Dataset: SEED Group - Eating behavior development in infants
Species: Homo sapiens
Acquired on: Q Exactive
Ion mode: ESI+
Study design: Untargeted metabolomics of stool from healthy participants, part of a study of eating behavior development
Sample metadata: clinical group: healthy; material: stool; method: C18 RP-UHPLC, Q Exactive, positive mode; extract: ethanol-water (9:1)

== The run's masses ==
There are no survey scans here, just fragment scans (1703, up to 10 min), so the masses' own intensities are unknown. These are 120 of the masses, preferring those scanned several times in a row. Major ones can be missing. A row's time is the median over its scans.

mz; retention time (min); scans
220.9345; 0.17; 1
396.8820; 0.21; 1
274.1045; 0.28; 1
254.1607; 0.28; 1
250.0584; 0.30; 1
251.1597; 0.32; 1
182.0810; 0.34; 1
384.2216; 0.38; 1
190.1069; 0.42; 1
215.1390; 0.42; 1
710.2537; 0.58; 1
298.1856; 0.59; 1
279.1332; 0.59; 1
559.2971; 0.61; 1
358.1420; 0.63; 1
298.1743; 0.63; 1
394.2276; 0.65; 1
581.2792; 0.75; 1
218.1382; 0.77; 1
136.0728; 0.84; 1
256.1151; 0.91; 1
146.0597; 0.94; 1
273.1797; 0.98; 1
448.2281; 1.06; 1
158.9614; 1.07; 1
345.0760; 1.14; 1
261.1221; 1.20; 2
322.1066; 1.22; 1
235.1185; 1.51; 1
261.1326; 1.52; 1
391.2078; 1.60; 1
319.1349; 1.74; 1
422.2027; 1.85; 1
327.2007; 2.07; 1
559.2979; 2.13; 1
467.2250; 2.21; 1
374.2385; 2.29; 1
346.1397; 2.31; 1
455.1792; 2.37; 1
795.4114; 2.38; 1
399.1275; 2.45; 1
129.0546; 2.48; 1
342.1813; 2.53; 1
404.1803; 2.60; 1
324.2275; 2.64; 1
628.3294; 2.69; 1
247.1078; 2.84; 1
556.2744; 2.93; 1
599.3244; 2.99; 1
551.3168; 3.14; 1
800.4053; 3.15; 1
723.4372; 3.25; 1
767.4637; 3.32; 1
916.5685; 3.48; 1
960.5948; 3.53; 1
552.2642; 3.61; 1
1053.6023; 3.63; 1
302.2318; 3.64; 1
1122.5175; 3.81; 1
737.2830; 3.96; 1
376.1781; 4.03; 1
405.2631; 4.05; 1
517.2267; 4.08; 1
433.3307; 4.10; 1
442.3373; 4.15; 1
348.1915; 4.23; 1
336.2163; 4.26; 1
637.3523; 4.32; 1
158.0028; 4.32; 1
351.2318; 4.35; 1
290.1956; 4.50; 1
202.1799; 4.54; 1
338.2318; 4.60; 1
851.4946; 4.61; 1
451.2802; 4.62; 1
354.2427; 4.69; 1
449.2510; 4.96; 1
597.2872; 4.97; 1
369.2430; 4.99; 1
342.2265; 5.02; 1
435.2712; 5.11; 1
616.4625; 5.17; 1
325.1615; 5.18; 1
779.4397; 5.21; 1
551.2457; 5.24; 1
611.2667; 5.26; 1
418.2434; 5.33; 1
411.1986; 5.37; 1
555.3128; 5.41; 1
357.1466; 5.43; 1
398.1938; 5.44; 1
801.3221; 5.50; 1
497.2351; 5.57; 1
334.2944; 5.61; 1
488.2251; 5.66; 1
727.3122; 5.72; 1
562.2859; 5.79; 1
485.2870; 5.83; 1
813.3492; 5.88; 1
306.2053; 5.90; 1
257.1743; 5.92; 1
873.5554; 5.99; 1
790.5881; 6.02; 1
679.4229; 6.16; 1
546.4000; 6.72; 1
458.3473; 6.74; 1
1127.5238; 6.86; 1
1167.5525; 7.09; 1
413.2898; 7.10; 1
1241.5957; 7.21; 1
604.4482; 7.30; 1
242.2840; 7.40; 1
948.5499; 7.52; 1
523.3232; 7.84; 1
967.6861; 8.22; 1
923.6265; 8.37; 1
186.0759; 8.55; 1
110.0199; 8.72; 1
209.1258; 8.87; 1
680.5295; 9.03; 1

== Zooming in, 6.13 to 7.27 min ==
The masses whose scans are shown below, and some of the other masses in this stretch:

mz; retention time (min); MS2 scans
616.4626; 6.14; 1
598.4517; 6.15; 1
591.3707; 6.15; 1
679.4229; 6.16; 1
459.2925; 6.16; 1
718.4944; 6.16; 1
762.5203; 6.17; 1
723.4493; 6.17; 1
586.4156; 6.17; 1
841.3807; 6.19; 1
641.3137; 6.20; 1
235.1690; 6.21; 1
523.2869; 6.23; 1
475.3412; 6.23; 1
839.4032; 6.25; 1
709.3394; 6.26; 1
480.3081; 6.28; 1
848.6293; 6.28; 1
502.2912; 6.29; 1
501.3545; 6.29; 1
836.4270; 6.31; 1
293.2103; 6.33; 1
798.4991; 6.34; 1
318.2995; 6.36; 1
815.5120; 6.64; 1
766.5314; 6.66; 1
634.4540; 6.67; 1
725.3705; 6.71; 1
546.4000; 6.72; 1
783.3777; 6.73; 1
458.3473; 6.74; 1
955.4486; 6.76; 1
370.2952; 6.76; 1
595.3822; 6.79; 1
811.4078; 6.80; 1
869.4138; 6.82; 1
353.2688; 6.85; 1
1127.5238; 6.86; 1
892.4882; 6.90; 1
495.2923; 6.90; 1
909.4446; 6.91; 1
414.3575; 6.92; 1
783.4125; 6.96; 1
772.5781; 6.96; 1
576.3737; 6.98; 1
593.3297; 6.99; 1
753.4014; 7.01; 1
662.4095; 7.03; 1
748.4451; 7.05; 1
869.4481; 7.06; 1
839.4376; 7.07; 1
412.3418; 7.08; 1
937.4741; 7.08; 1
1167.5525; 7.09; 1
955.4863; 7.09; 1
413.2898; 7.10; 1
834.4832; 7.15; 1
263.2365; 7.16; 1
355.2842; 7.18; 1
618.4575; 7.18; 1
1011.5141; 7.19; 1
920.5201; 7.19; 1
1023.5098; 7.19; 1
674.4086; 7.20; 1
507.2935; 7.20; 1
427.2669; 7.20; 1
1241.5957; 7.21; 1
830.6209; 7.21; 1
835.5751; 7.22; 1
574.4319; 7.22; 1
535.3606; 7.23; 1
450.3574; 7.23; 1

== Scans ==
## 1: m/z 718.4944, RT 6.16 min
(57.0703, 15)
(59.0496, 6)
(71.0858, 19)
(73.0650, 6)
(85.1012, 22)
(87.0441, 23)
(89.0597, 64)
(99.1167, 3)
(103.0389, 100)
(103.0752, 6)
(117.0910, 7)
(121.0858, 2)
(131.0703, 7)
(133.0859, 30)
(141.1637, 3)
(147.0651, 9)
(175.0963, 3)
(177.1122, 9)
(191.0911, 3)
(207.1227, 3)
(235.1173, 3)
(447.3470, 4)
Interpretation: Likely CCCCCCCCCCOCCOCCOCCOCCOCCOCCOCCOCCOCCOCCOCCOCC(=O)O or a close isomer (C34H68O14, [M+NH4]+). Estimated probability 0.72. Class: Carboxylic acids and derivatives.
Peak formulas, by exact mass:
m/z 57.0703 C4H9+
m/z 59.0496 C3H7O+
m/z 71.0858 C5H11+
m/z 73.0650 C4H9O+
m/z 85.1012 C6H13+
m/z 87.0441 C4H7O2+
m/z 89.0597 C4H9O2+
m/z 103.0389 C4H7O3+
m/z 103.0752 C5H11O2+
m/z 117.0910 C6H13O2+
m/z 131.0703 C6H11O3+
m/z 147.0651 C6H11O4+
m/z 177.1122 C8H17O4+

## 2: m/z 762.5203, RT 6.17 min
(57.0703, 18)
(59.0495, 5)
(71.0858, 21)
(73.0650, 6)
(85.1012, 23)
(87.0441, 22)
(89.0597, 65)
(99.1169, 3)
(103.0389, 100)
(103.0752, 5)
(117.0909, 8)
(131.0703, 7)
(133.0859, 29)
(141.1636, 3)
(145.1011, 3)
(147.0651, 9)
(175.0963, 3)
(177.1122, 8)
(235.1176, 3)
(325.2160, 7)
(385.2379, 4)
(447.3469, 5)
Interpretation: Tentatively CCCCCCCCCCOCCOCCOCCOCCOCCOCCOCCOCCOCCOCCOCCOCCOCC(=O)O or a related isomer (C36H72O15, [M+NH4]+). Estimated probability 0.63. Class: Carboxylic acids and derivatives.
Peak formulas, by exact mass:
m/z 57.0703 C4H9+
m/z 59.0495 C3H7O+
m/z 71.0858 C5H11+
m/z 73.0650 C4H9O+
m/z 85.1012 C6H13+
m/z 87.0441 C4H7O2+
m/z 89.0597 C4H9O2+
m/z 103.0389 C4H7O3+
m/z 103.0752 C5H11O2+
m/z 117.0909 C6H13O2+
m/z 131.0703 C6H11O3+
m/z 147.0651 C6H11O4+
m/z 177.1122 C8H17O4+
m/z 325.2160 C22H29O2+

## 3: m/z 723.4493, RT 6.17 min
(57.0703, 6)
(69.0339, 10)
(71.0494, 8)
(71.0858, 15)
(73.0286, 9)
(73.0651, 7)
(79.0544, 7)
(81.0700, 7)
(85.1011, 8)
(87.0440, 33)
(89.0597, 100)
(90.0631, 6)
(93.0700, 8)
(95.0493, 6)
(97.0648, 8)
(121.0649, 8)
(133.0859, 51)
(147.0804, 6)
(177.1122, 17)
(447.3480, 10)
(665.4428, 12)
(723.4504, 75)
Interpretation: Elutes with scan 1, and the two masses fit one molecule, C34H68O14, as [M+NH4]+ there and [M+Na]+ here. Tentatively CCCCCCCCCCOCCOCCOCCOCCOCCOCCOCCOCCOCCOCCOCCOCC(=O)O or a related isomer (C34H68O14, [M+Na]+). This ion alone may not settle the call. Estimated probability 0.66.
Peak formulas, by exact mass:
m/z 57.0703 C4H9+
m/z 69.0339 C4H5O+
m/z 71.0494 C4H7O+
m/z 71.0858 C5H11+
m/z 73.0286 C3H5O2+
m/z 73.0651 C4H9O+
m/z 79.0544 C6H7+
m/z 81.0700 C6H9+
m/z 85.1011 C6H13+
m/z 87.0440 C4H7O2+
m/z 89.0597 C4H9O2+
m/z 93.0700 C7H9+
m/z 95.0493 C6H7O+
m/z 97.0648 C6H9O+
m/z 121.0649 C8H9O+
m/z 147.0804 C10H11O+
m/z 177.1122 C8H17O4+
m/z 665.4428 C32H66NaO12+ loss of C2H2O2
m/z 723.4504 precursor

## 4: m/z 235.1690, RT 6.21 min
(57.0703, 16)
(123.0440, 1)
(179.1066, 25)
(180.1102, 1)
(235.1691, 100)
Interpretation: [M+H]+ of C15H22O2, probably 3,5-Ditert-butyl-4-hydroxybenzaldehyde, CC(C)(C)c1cc(C=O)cc(C(C)(C)C)c1O. Estimated probability 0.88.
Peak formulas, by exact mass:
m/z 57.0703 C4H9+ from *C(C)(C)C
m/z 123.0440 C7H7O2+
m/z 179.1066 C11H15O2+ from *c1cc(C=O)cc(C(C)(C)C)c1O
m/z 235.1691 precursor
Chance of each structure for C15H22O2 [M+H]+:
3,5-Ditert-butyl-4-hydroxybenzaldehyde, CC(C)(C)c1cc(C=O)cc(C(C)(C)C)c1O: 0.88
3,5-Di-tert-butylsalicylaldehyde, CC(C)(C)c1cc(C=O)c(O)c(C(C)(C)C)c1: 0.06
none of these: 0.06

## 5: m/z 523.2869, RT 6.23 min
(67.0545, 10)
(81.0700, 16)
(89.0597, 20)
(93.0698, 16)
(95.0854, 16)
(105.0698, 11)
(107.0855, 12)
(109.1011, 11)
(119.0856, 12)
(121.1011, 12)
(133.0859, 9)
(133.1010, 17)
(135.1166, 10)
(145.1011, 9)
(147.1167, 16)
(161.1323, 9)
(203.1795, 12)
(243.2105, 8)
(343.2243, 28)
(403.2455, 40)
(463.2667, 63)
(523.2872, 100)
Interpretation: Losses from the precursor: C2H4O2 to 463.2667, C6H12O6 to 343.2243. By mass alone: 161.1323 C12H17+, 147.1167 C11H15+, 145.1011 C11H13+, 135.1166 C10H15+, 121.1011 C9H13+, 119.0856 C9H11+, 109.1011 C8H13+, 107.0855 C8H11+, 105.0698 C8H9+, 95.0854 C7H11+, 93.0698 C7H9+, 89.0597 C4H9O2+, 81.0700 C6H9+, 67.0545 C5H7+. Often a marker: 89.0597 (polyethylene glycol unit); isomers are possible.

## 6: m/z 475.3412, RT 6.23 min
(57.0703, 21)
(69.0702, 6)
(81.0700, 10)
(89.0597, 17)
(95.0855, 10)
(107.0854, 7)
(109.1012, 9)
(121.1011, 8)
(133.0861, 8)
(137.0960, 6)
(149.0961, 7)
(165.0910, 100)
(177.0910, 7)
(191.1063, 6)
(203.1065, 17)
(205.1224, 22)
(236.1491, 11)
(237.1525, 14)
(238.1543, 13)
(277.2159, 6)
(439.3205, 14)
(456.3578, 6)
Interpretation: Likely formula C29H46O5 ([M+H]+, ion C29H47O5+). Estimated probability 0.80. Class: Prenol lipids.
Peak formulas, by exact mass:
m/z 57.0703 C4H9+
m/z 69.0702 C5H9+
m/z 81.0700 C6H9+
m/z 95.0855 C7H11+
m/z 107.0854 C8H11+
m/z 109.1012 C8H13+
m/z 121.1011 C9H13+
m/z 137.0960 C9H13O+
m/z 149.0961 C10H13O+
m/z 165.0910 C10H13O2+
m/z 177.0910 C11H13O2+
m/z 191.1063 C12H15O2+
m/z 203.1065 C13H15O2+
m/z 205.1224 C13H17O2+
m/z 277.2159 C18H29O2+
m/z 439.3205 C29H43O3+ loss of 2 H2O

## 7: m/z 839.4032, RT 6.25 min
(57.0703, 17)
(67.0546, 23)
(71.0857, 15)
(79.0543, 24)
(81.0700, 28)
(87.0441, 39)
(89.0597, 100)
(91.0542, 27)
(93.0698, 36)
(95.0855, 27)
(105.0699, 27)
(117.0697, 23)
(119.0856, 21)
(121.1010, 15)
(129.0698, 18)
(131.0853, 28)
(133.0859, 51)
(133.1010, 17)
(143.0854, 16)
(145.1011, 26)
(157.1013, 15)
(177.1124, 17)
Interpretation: By mass alone: 157.1013 C12H13+, 145.1011 C11H13+, 143.0854 C11H11+, 131.0853 C10H11+, 129.0698 C10H9+, 121.1010 C9H13+, 119.0856 C9H11+, 117.0697 C9H9+, 105.0699 C8H9+, 95.0855 C7H11+, 93.0698 C7H9+, 91.0542 C7H7+, 89.0597 C4H9O2+, 87.0441 C4H7O2+, 81.0700 C6H9+, 79.0543 C6H7+, 71.0857 C5H11+, 67.0546 C5H7+, 57.0703 C4H9+. Often a marker: 91.0542 (benzyl or tropylium), 89.0597 (polyethylene glycol unit); isomers are possible.

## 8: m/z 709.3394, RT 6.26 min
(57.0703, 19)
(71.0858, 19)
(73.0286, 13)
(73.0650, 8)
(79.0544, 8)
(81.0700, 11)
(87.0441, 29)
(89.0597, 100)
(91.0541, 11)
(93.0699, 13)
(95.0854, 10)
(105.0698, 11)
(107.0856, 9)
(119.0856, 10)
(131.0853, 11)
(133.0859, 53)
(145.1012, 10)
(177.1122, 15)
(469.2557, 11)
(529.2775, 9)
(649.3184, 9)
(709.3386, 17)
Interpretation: Ranked ion formulas (unconfirmed): C34H54NaO14+, score 0.28. By mass alone: 145.1012 C11H13+, 131.0853 C10H11+, 119.0856 C9H11+, 107.0856 C8H11+, 105.0698 C8H9+, 95.0854 C7H11+, 93.0699 C7H9+, 91.0541 C7H7+, 89.0597 C4H9O2+, 87.0441 C4H7O2+, 81.0700 C6H9+, 79.0544 C6H7+, 73.0650 C4H9O+, 73.0286 C3H5O2+, 71.0858 C5H11+, 57.0703 C4H9+. Often a marker: 89.0597 (polyethylene glycol unit); isomers are possible.

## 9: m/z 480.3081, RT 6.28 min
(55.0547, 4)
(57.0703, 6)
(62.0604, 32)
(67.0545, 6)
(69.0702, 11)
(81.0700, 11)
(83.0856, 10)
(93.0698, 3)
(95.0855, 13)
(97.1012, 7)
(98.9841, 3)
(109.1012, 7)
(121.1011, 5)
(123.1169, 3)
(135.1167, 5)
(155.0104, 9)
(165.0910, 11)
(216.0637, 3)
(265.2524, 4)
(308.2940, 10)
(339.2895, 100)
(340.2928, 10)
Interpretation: Level 3: LPE 18:1 | C23H46NO7P | [M+H]+. Double-bond position and branching are not determined.
Peak formulas, by exact mass:
m/z 55.0547 C4H7+
m/z 57.0703 C4H9+
m/z 62.0604 C2H8NO+
m/z 67.0545 C5H7+
m/z 69.0702 C5H9+
m/z 81.0700 C6H9+
m/z 83.0856 C6H11+
m/z 95.0855 C7H11+
m/z 97.1012 C7H13+
m/z 109.1012 C8H13+
m/z 121.1011 C9H13+
m/z 135.1167 C10H15+
m/z 155.0104 C3H8O5P+
m/z 165.0910 C10H13O2+
m/z 265.2524 C18H33O+
m/z 308.2940 C20H38NO+
m/z 339.2895 C21H39O3+

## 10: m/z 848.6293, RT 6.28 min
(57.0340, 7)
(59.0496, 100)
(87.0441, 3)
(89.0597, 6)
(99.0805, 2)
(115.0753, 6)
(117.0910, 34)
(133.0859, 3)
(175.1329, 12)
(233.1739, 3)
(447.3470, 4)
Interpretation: [M+NH4]+ of C42H86O15, probably CC(O)COC(C)COC(C)COC(C)COC(C)COC(C)COC(C)COC(C)COC(C)COC(C)COC(C)COC(C)COC(C)COC(C)CO. Estimated probability 0.78.
Peak formulas, by exact mass:
m/z 57.0340 C3H5O+
m/z 59.0496 C3H7O+
m/z 89.0597 C4H9O2+ from *COC(C)CO
m/z 115.0753 C6H11O2+
m/z 117.0910 C6H13O2+
m/z 175.1329 C9H19O3+
m/z 447.3470 C28H47O4+
Chance of each structure for C42H86O15 [M+NH4]+:
CC(O)COC(C)COC(C)COC(C)COC(C)COC(C)COC(C)COC(C)COC(C)COC(C)COC(C)COC(C)COC(C)COC(C)CO: 0.78
none of these: 0.22

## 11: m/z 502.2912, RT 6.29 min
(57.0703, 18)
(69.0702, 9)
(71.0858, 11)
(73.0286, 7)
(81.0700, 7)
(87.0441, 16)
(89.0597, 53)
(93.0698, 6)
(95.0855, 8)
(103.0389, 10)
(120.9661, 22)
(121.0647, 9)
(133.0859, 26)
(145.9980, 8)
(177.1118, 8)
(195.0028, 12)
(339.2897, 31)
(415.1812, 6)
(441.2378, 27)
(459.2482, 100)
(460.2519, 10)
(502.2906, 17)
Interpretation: Appears at about the same time as scan 9, and the two masses fit one molecule, C23H46NO7P, as [M+H]+ there and [M+Na]+ here. Tentatively the lipid LPE 18:1 (C23H46NO7P, [M+Na]+). Estimated probability 0.58.
Peak formulas, by exact mass:
m/z 57.0703 C4H9+
m/z 69.0702 C5H9+
m/z 71.0858 C5H11+
m/z 73.0286 C3H5O2+
m/z 81.0700 C6H9+
m/z 87.0441 C4H7O2+
m/z 89.0597 C4H9O2+
m/z 93.0698 C7H9+
m/z 95.0855 C7H11+
m/z 103.0389 C4H7O3+
m/z 121.0647 C8H9O+
m/z 145.9980 C2H6NNaO3P+
m/z 177.1118 C8H17O4+
m/z 195.0028 C3H9NaO6P+
m/z 339.2897 C21H39O3+
m/z 441.2378 C21H39NaO6P+ loss of C2H7NO
m/z 459.2482 C21H41NaO7P+ loss of C2H5N
m/z 502.2906 precursor

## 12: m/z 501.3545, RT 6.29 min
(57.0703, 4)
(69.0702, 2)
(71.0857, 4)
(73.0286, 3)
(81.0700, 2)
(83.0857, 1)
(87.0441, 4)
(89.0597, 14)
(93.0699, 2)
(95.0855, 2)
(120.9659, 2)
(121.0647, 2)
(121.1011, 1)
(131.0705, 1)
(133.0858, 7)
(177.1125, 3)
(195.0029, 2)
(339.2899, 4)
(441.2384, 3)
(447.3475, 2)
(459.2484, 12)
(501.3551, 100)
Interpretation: Likely formula C29H50O5 ([M+Na]+, ion C29H50NaO5+). Estimated probability 0.88. Class: Prenol lipids. This ion alone may not settle the call.
Peak formulas, by exact mass:
m/z 57.0703 C4H9+
m/z 69.0702 C5H9+
m/z 71.0857 C5H11+
m/z 73.0286 C3H5O2+
m/z 81.0700 C6H9+
m/z 83.0857 C6H11+
m/z 87.0441 C4H7O2+
m/z 93.0699 C7H9+
m/z 95.0855 C7H11+
m/z 121.0647 C8H9O+
m/z 121.1011 C9H13+
m/z 131.0705 C6H11O3+
m/z 339.2899 C21H39O3+
m/z 447.3475 C28H47O4+ loss of CH3NaO
m/z 501.3551 precursor

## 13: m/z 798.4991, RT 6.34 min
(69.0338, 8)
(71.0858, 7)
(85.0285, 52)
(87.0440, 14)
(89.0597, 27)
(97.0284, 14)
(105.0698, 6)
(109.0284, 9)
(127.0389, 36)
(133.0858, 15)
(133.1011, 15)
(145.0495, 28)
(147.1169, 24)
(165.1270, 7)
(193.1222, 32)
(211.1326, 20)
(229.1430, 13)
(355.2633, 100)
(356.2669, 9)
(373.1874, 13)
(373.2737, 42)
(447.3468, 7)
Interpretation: Ion formula probably C42H72NO13+. Estimated probability 0.80.
Peak formulas, by exact mass:
m/z 69.0338 C4H5O+
m/z 71.0858 C5H11+
m/z 85.0285 C4H5O2+
m/z 87.0440 C4H7O2+
m/z 89.0597 C4H9O2+
m/z 97.0284 C5H5O2+
m/z 105.0698 C8H9+
m/z 109.0284 C6H5O2+
m/z 127.0389 C6H7O3+
m/z 145.0495 C6H9O4+
m/z 147.1169 C11H15+
m/z 165.1270 C11H17O+
m/z 193.1222 C12H17O2+
m/z 211.1326 C12H19O3+
m/z 229.1430 C12H21O4+
m/z 355.2633 C24H35O2+
m/z 373.1874 C21H27NO5+•
m/z 373.2737 C24H37O3+
m/z 447.3468 C28H47O4+

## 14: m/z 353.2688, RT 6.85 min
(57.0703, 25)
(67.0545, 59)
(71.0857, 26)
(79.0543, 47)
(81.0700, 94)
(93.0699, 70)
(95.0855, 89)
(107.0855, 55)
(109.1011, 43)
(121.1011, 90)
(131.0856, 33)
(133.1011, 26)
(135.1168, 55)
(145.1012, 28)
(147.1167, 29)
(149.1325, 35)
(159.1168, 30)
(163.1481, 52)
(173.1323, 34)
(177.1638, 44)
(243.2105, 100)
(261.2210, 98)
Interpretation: Likely formula C21H36O4 ([M+H]+, ion C21H37O4+). Estimated probability 0.98.
Peak formulas, by exact mass:
m/z 57.0703 C4H9+
m/z 67.0545 C5H7+
m/z 71.0857 C5H11+
m/z 79.0543 C6H7+
m/z 81.0700 C6H9+
m/z 93.0699 C7H9+
m/z 95.0855 C7H11+
m/z 107.0855 C8H11+
m/z 109.1011 C8H13+
m/z 121.1011 C9H13+
m/z 131.0856 C10H11+
m/z 135.1168 C10H15+
m/z 145.1012 C11H13+
m/z 147.1167 C11H15+
m/z 149.1325 C11H17+
m/z 159.1168 C12H15+
m/z 163.1481 C12H19+
m/z 173.1323 C13H17+
m/z 177.1638 C13H21+
m/z 243.2105 C18H27+
m/z 261.2210 C18H29O+ loss of C3H8O3

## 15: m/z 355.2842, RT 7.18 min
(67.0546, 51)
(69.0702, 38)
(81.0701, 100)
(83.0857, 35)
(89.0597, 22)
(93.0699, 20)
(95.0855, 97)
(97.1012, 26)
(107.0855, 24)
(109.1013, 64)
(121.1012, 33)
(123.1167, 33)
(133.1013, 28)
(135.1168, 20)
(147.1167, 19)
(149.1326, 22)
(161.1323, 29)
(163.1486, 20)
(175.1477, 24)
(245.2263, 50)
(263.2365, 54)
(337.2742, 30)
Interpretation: Likely formula C21H38O4 ([M+H]+, ion C21H39O4+). Estimated probability 0.97.
Peak formulas, by exact mass:
m/z 67.0546 C5H7+
m/z 69.0702 C5H9+
m/z 81.0701 C6H9+
m/z 83.0857 C6H11+
m/z 93.0699 C7H9+
m/z 95.0855 C7H11+
m/z 97.1012 C7H13+
m/z 107.0855 C8H11+
m/z 109.1013 C8H13+
m/z 121.1012 C9H13+
m/z 123.1167 C9H15+
m/z 135.1168 C10H15+
m/z 147.1167 C11H15+
m/z 149.1326 C11H17+
m/z 161.1323 C12H17+
m/z 163.1486 C12H19+
m/z 175.1477 C13H19+
m/z 245.2263 C18H29+
m/z 263.2365 C18H31O+ loss of C3H8O3
m/z 337.2742 C21H37O3+ loss of H2O

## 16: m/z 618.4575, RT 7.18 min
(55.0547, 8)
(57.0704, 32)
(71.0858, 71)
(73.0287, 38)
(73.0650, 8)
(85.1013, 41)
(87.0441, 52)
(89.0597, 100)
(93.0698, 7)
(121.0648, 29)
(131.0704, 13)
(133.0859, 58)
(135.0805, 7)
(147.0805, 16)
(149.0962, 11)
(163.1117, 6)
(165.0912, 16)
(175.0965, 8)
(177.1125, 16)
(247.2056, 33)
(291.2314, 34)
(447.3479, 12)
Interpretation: Ion formula probably C33H64NO9+. Estimated probability 0.60.
Peak formulas, by exact mass:
m/z 55.0547 C4H7+
m/z 57.0704 C4H9+
m/z 71.0858 C5H11+
m/z 73.0287 C3H5O2+
m/z 73.0650 C4H9O+
m/z 85.1013 C6H13+
m/z 87.0441 C4H7O2+
m/z 93.0698 C7H9+
m/z 121.0648 C8H9O+
m/z 131.0704 C6H11O3+
m/z 135.0805 C9H11O+
m/z 147.0805 C10H11O+
m/z 149.0962 C10H13O+
m/z 163.1117 C11H15O+
m/z 165.0912 C10H13O2+
m/z 175.0965 C8H15O4+
m/z 247.2056 C17H27O+
m/z 291.2314 C19H31O2+

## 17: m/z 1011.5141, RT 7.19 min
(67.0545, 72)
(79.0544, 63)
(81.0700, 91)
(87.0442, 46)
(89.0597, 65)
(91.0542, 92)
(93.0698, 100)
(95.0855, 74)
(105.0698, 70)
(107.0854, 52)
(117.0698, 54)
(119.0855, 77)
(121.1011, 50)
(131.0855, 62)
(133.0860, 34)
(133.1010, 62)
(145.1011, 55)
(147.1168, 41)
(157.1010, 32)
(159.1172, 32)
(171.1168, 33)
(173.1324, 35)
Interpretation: Ion formula probably C49H80NaO20+. This ion alone may not settle the call. Estimated probability 0.58.
Peak formulas, by exact mass:
m/z 67.0545 C5H7+
m/z 79.0544 C6H7+
m/z 81.0700 C6H9+
m/z 87.0442 C4H7O2+
m/z 89.0597 C4H9O2+
m/z 91.0542 C7H7+
m/z 93.0698 C7H9+
m/z 95.0855 C7H11+
m/z 105.0698 C8H9+
m/z 107.0854 C8H11+
m/z 117.0698 C9H9+
m/z 119.0855 C9H11+
m/z 121.1011 C9H13+
m/z 131.0855 C10H11+
m/z 145.1011 C11H13+
m/z 147.1168 C11H15+
m/z 157.1010 C12H13+
m/z 159.1172 C12H15+
m/z 171.1168 C13H15+
m/z 173.1324 C13H17+

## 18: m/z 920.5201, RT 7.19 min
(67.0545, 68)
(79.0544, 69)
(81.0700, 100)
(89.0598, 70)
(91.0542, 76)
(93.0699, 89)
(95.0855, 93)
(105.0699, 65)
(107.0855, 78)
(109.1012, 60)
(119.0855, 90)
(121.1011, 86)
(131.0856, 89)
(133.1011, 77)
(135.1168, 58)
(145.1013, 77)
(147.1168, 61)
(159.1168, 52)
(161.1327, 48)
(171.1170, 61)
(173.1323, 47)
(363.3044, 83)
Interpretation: Ion formula probably C45H78NO18+. Estimated probability 0.56.
Peak formulas, by exact mass:
m/z 67.0545 C5H7+
m/z 79.0544 C6H7+
m/z 81.0700 C6H9+
m/z 89.0598 C4H9O2+
m/z 91.0542 C7H7+
m/z 93.0699 C7H9+
m/z 95.0855 C7H11+
m/z 105.0699 C8H9+
m/z 107.0855 C8H11+
m/z 109.1012 C8H13+
m/z 119.0855 C9H11+
m/z 121.1011 C9H13+
m/z 131.0856 C10H11+
m/z 135.1168 C10H15+
m/z 145.1013 C11H13+
m/z 147.1168 C11H15+
m/z 159.1168 C12H15+
m/z 161.1327 C12H17+
m/z 171.1170 C13H15+
m/z 173.1323 C13H17+
m/z 363.3044 C27H39+

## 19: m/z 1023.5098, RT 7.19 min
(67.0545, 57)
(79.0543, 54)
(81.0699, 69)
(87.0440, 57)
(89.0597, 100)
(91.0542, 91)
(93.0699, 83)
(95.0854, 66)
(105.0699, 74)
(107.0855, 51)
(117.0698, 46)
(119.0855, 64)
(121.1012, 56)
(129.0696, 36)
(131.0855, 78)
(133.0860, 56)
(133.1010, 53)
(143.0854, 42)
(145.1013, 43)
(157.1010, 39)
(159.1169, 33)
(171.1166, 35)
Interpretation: By mass alone: 171.1166 C13H15+, 159.1169 C12H15+, 157.1010 C12H13+, 145.1013 C11H13+, 143.0854 C11H11+, 131.0855 C10H11+, 129.0696 C10H9+, 121.1012 C9H13+, 119.0855 C9H11+, 117.0698 C9H9+, 107.0855 C8H11+, 105.0699 C8H9+, 95.0854 C7H11+, 93.0699 C7H9+, 91.0542 C7H7+, 89.0597 C4H9O2+, 87.0440 C4H7O2+, 81.0699 C6H9+, 79.0543 C6H7+, 67.0545 C5H7+. Often a marker: 91.0542 (benzyl or tropylium), 89.0597 (polyethylene glycol unit); isomers are possible.

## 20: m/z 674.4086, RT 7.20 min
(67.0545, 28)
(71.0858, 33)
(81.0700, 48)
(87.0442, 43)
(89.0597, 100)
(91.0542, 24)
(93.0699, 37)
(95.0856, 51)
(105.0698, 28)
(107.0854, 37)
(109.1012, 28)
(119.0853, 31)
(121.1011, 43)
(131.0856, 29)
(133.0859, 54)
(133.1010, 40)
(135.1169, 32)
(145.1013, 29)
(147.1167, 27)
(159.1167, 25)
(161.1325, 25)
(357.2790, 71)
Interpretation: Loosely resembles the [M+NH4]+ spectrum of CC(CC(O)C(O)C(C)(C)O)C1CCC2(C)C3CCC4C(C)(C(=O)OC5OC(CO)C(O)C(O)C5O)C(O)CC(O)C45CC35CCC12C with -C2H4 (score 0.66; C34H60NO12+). Ranked ion formulas (unconfirmed): C34H60NO12+, score 0.26. By mass alone: 161.1325 C12H17+, 159.1167 C12H15+, 147.1167 C11H15+, 145.1013 C11H13+, 135.1169 C10H15+, 131.0856 C10H11+, 121.1011 C9H13+, 119.0853 C9H11+, 109.1012 C8H13+, 107.0854 C8H11+, 105.0698 C8H9+, 95.0856 C7H11+, 93.0699 C7H9+, 91.0542 C7H7+, 89.0597 C4H9O2+, 87.0442 C4H7O2+, 81.0700 C6H9+, 71.0858 C5H11+, 67.0545 C5H7+. Often a marker: 91.0542 (benzyl or tropylium), 89.0597 (polyethylene glycol unit); isomers are possible.

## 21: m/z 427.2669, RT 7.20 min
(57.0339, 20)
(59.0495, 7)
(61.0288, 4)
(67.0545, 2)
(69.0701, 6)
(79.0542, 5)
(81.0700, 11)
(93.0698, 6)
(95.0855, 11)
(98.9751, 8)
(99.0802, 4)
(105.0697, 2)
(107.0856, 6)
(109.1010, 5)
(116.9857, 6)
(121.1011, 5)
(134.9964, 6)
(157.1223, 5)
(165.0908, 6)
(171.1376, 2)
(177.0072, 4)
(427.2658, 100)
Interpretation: Ion formula probably C21H40NaO7+. This ion alone may not settle the call. Estimated probability 0.64.
Peak formulas, by exact mass:
m/z 57.0339 C3H5O+
m/z 59.0495 C3H7O+
m/z 61.0288 C2H5O2+
m/z 67.0545 C5H7+
m/z 69.0701 C5H9+
m/z 79.0542 C6H7+
m/z 81.0700 C6H9+
m/z 93.0698 C7H9+
m/z 95.0855 C7H11+
m/z 99.0802 C6H11O+
m/z 105.0697 C8H9+
m/z 107.0856 C8H11+
m/z 109.1010 C8H13+
m/z 121.1011 C9H13+
m/z 157.1223 C9H17O2+
m/z 165.0908 C10H13O2+
m/z 171.1376 C10H19O2+
m/z 427.2658 precursor

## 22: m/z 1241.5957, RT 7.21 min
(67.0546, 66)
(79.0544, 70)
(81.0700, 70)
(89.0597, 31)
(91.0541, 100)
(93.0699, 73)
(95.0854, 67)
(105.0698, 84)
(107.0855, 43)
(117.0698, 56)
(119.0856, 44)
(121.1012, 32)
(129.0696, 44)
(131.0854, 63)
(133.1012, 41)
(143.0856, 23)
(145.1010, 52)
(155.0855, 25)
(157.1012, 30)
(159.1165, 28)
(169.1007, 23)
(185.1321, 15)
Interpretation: By mass alone: 169.1007 C13H13+, 159.1165 C12H15+, 157.1012 C12H13+, 155.0855 C12H11+, 145.1010 C11H13+, 143.0856 C11H11+, 131.0854 C10H11+, 129.0696 C10H9+, 121.1012 C9H13+, 119.0856 C9H11+, 117.0698 C9H9+, 107.0855 C8H11+, 105.0698 C8H9+, 95.0854 C7H11+, 93.0699 C7H9+, 91.0541 C7H7+, 89.0597 C4H9O2+, 81.0700 C6H9+, 79.0544 C6H7+, 67.0546 C5H7+. Often a marker: 91.0541 (benzyl or tropylium), 89.0597 (polyethylene glycol unit); isomers are possible.

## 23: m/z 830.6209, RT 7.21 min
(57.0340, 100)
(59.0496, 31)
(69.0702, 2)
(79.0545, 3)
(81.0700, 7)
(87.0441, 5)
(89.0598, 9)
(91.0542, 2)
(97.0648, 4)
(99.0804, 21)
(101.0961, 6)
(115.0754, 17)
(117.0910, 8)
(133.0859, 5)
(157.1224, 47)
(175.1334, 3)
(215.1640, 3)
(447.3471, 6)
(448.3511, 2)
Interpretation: Ion formula probably C42H88NO14+. Estimated probability 0.56.
Peak formulas, by exact mass:
m/z 57.0340 C3H5O+
m/z 59.0496 C3H7O+
m/z 81.0700 C6H9+
m/z 87.0441 C4H7O2+
m/z 89.0598 C4H9O2+
m/z 97.0648 C6H9O+
m/z 99.0804 C6H11O+
m/z 101.0961 C6H13O+
m/z 115.0754 C6H11O2+
m/z 117.0910 C6H13O2+
m/z 157.1224 C9H17O2+
m/z 447.3471 C28H47O4+
Chance of each structure for C42H84O14 [M+NH4]+:
C=CCOCC(C)OCC(C)OCC(C)OCC(C)OCC(C)OCC(C)OCC(C)OCC(C)OCC(C)OCC(C)OCC(C)OCC(C)OCC(C)O (in silico): 0.08
C=CCOC(C)COC(C)COC(C)COC(C)COC(C)COC(C)COC(C)COC(C)COC(C)COC(C)COC(C)COC(C)COC(C)CO (in silico): 0.05
none of these: 0.87

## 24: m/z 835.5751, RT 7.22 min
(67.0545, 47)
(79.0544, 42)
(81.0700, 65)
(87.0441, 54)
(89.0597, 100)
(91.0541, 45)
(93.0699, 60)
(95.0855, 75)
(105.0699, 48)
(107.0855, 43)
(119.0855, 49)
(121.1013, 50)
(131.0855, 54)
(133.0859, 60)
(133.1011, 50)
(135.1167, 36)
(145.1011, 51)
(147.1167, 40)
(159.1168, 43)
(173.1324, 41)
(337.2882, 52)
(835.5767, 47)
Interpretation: By mass alone: 173.1324 C13H17+, 159.1168 C12H15+, 147.1167 C11H15+, 145.1011 C11H13+, 135.1167 C10H15+, 131.0855 C10H11+, 121.1013 C9H13+, 119.0855 C9H11+, 107.0855 C8H11+, 105.0699 C8H9+, 95.0855 C7H11+, 93.0699 C7H9+, 91.0541 C7H7+, 89.0597 C4H9O2+, 87.0441 C4H7O2+, 81.0700 C6H9+, 79.0544 C6H7+, 67.0545 C5H7+. Often a marker: 91.0541 (benzyl or tropylium), 89.0597 (polyethylene glycol unit); isomers are possible.

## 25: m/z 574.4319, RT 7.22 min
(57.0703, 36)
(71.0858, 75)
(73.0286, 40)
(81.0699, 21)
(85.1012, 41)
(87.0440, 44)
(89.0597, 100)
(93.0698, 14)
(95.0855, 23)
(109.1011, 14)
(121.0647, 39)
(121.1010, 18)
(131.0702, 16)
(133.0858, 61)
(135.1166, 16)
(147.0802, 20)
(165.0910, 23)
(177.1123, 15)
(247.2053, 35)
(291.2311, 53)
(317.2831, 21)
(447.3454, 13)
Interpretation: Likely formula C31H56O8 ([M+NH4]+, ion C31H60NO8+). Estimated probability 0.76.
Peak formulas, by exact mass:
m/z 57.0703 C4H9+
m/z 71.0858 C5H11+
m/z 73.0286 C3H5O2+
m/z 81.0699 C6H9+
m/z 85.1012 C6H13+
m/z 87.0440 C4H7O2+
m/z 93.0698 C7H9+
m/z 95.0855 C7H11+
m/z 109.1011 C8H13+
m/z 121.0647 C8H9O+
m/z 121.1010 C9H13+
m/z 131.0702 C6H11O3+
m/z 135.1166 C10H15+
m/z 147.0802 C10H11O+
m/z 165.0910 C10H13O2+
m/z 247.2053 C17H27O+
m/z 291.2311 C19H31O2+
m/z 447.3454 C28H47O4+
Chance of each structure for C31H56O8 [M+NH4]+:
CCCCCCCCCc1ccc(OCCOCCOCCOCCOCCOCCOCCOCC)cc1: 0.11
CCCCCCCCCCCc1ccc(OCCOCCOCCOCCOCCOCCOCCO)cc1 (in silico): 0.05
none of these: 0.84

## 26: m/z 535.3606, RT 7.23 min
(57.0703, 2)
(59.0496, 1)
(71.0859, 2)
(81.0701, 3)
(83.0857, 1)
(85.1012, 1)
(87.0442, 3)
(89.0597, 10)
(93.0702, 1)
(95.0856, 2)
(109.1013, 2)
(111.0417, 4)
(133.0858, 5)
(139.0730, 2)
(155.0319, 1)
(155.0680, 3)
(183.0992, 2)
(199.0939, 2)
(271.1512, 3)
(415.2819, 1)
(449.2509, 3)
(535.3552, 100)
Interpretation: Ranked ion formulas (unconfirmed): C29H52NaO7+, score 0.23. By mass alone: 109.1013 C8H13+, 95.0856 C7H11+, 93.0702 C7H9+, 89.0597 C4H9O2+, 87.0442 C4H7O2+, 85.1012 C6H13+, 83.0857 C6H11+, 81.0701 C6H9+, 71.0859 C5H11+, 59.0496 C3H7O+, 57.0703 C4H9+. Often a marker: 89.0597 (polyethylene glycol unit); isomers are possible.

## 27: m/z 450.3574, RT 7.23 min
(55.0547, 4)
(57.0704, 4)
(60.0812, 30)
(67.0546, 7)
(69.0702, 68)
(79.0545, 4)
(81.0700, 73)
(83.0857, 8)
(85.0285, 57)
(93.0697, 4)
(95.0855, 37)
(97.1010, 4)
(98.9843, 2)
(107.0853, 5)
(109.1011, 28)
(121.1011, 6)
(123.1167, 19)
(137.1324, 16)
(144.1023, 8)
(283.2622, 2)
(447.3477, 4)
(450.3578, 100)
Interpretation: Fragments are those of a acylcarnitine. Mass fits CAR 20:3, C27H47NO4, as [M+H]+.
Peak formulas, by exact mass:
m/z 55.0547 C4H7+
m/z 57.0704 C4H9+
m/z 60.0812 C3H10N+
m/z 67.0546 C5H7+
m/z 69.0702 C5H9+
m/z 79.0545 C6H7+
m/z 81.0700 C6H9+
m/z 83.0857 C6H11+
m/z 85.0285 C4H5O2+
m/z 93.0697 C7H9+
m/z 95.0855 C7H11+
m/z 97.1010 C7H13+
m/z 107.0853 C8H11+
m/z 109.1011 C8H13+
m/z 121.1011 C9H13+
m/z 123.1167 C9H15+
m/z 137.1324 C10H17+
m/z 144.1023 C7H14NO2+
m/z 450.3578 precursor

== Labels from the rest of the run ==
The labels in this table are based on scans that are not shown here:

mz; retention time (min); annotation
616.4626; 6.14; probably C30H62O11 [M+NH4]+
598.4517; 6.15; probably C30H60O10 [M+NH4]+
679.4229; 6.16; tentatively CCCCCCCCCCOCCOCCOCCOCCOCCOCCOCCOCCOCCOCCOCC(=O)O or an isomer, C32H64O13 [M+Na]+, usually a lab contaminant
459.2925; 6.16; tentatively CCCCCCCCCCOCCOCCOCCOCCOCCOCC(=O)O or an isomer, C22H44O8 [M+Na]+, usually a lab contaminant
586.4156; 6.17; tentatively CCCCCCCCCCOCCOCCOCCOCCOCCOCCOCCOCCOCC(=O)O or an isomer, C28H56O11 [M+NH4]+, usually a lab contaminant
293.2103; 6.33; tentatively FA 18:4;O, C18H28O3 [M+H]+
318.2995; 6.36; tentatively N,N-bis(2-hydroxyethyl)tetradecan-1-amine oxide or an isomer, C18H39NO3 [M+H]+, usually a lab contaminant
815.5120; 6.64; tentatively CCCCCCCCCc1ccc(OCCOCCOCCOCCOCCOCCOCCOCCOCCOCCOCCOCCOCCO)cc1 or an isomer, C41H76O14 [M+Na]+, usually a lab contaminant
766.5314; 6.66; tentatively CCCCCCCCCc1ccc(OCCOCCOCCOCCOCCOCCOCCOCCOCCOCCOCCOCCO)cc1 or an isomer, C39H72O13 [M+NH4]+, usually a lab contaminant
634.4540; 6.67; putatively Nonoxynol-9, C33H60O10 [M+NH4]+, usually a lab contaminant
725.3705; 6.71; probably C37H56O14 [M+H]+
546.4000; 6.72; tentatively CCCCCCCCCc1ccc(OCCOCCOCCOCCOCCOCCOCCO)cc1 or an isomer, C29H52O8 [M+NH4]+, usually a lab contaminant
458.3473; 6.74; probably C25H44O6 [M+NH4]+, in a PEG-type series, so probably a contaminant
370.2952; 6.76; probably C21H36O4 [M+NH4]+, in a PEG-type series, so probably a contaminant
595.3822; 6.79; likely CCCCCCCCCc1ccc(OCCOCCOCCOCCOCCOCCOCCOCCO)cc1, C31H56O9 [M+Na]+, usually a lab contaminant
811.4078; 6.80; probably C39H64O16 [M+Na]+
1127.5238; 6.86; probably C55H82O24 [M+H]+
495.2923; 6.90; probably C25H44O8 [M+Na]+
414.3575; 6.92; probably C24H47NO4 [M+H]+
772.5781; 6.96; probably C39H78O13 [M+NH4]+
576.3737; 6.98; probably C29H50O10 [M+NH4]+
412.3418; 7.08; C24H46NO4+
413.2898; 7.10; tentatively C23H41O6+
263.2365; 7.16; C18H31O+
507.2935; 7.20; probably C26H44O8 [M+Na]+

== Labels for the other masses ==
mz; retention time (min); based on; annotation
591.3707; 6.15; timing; probably [M+Na]+ of the molecule that gives 586.4156 (tentatively CCCCCCCCCCOCCOCCOCCOCCOCCOCCOCCOCCOCC(=O)O or an isomer), usually a lab contaminant
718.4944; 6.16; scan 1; likely CCCCCCCCCCOCCOCCOCCOCCOCCOCCOCCOCCOCCOCCOCCOCC(=O)O or an isomer, C34H68O14 [M+NH4]+, usually a lab contaminant
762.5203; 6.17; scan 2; tentatively CCCCCCCCCCOCCOCCOCCOCCOCCOCCOCCOCCOCCOCCOCCOCCOCC(=O)O or an isomer, C36H72O15 [M+NH4]+, usually a lab contaminant
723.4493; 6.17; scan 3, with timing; probably [M+Na]+ of the molecule that gives 718.4944 (C34H68O14), usually a lab contaminant
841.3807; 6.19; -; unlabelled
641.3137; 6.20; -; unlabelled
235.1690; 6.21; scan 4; likely 3,5-Ditert-butyl-4-hydroxybenzaldehyde, C15H22O2 [M+H]+, usually a lab contaminant
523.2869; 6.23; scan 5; unlabelled
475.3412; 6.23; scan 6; probably C29H46O5 [M+H]+
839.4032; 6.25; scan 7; unlabelled
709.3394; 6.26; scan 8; unlabelled
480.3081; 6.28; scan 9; LPE 18:1, C23H46NO7P [M+H]+
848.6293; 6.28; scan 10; likely CC(O)COC(C)COC(C)COC(C)COC(C)COC(C)COC(C)COC(C)COC(C)COC(C)COC(C)COC(C)COC(C)COC(C)CO, C42H86O15 [M+NH4]+, usually a lab contaminant
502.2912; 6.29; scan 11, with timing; probably [M+Na]+ of the molecule that gives 480.3081 (LPE 18:1)
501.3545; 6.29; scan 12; probably C29H50O5 [M+Na]+
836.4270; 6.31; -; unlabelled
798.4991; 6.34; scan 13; tentatively C42H72NO13+
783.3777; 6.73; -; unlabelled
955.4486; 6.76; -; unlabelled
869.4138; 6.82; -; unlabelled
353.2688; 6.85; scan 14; probably C21H36O4 [M+H]+
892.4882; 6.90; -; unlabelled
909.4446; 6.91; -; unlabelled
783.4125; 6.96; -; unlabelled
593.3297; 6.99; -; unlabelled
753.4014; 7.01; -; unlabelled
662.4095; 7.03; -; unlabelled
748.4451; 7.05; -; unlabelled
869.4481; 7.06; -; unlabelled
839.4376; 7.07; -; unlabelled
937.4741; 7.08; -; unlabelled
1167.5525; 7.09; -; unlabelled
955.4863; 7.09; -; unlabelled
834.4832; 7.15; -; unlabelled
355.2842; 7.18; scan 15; probably C21H38O4 [M+H]+
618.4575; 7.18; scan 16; tentatively C33H64NO9+
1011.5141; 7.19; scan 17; tentatively C49H80NaO20+
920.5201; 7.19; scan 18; tentatively C45H78NO18+
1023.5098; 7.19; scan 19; unlabelled
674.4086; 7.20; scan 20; unlabelled
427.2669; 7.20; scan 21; tentatively C21H40NaO7+
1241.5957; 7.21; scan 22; unlabelled
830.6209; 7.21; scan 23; tentatively C42H88NO14+
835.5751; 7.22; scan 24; unlabelled
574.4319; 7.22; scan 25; probably C31H56O8 [M+NH4]+
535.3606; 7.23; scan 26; unlabelled
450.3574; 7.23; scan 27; CAR 20:3, C27H47NO4 [M+H]+

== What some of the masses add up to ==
- At 6.16 min, 2 masses probably come from one molecule, likely CCCCCCCCCCOCCOCCOCCOCCOCCOCCOCCOCCOCCOCCOCCOCC(=O)O or an isomer (C34H68O14), usually a lab contaminant: 718.4944 [M+NH4]+ and 723.4493 [M+Na]+.
- At 6.17 min, 2 masses probably come from one molecule, tentatively CCCCCCCCCCOCCOCCOCCOCCOCCOCCOCCOCCOCC(=O)O or an isomer (C28H56O11), usually a lab contaminant: 586.4156 [M+NH4]+ and 591.3707 [M+Na]+.
- At 6.28 min, 2 masses probably come from one molecule, LPE 18:1 (C23H46NO7P): 480.3081 [M+H]+ and 502.2912 [M+Na]+.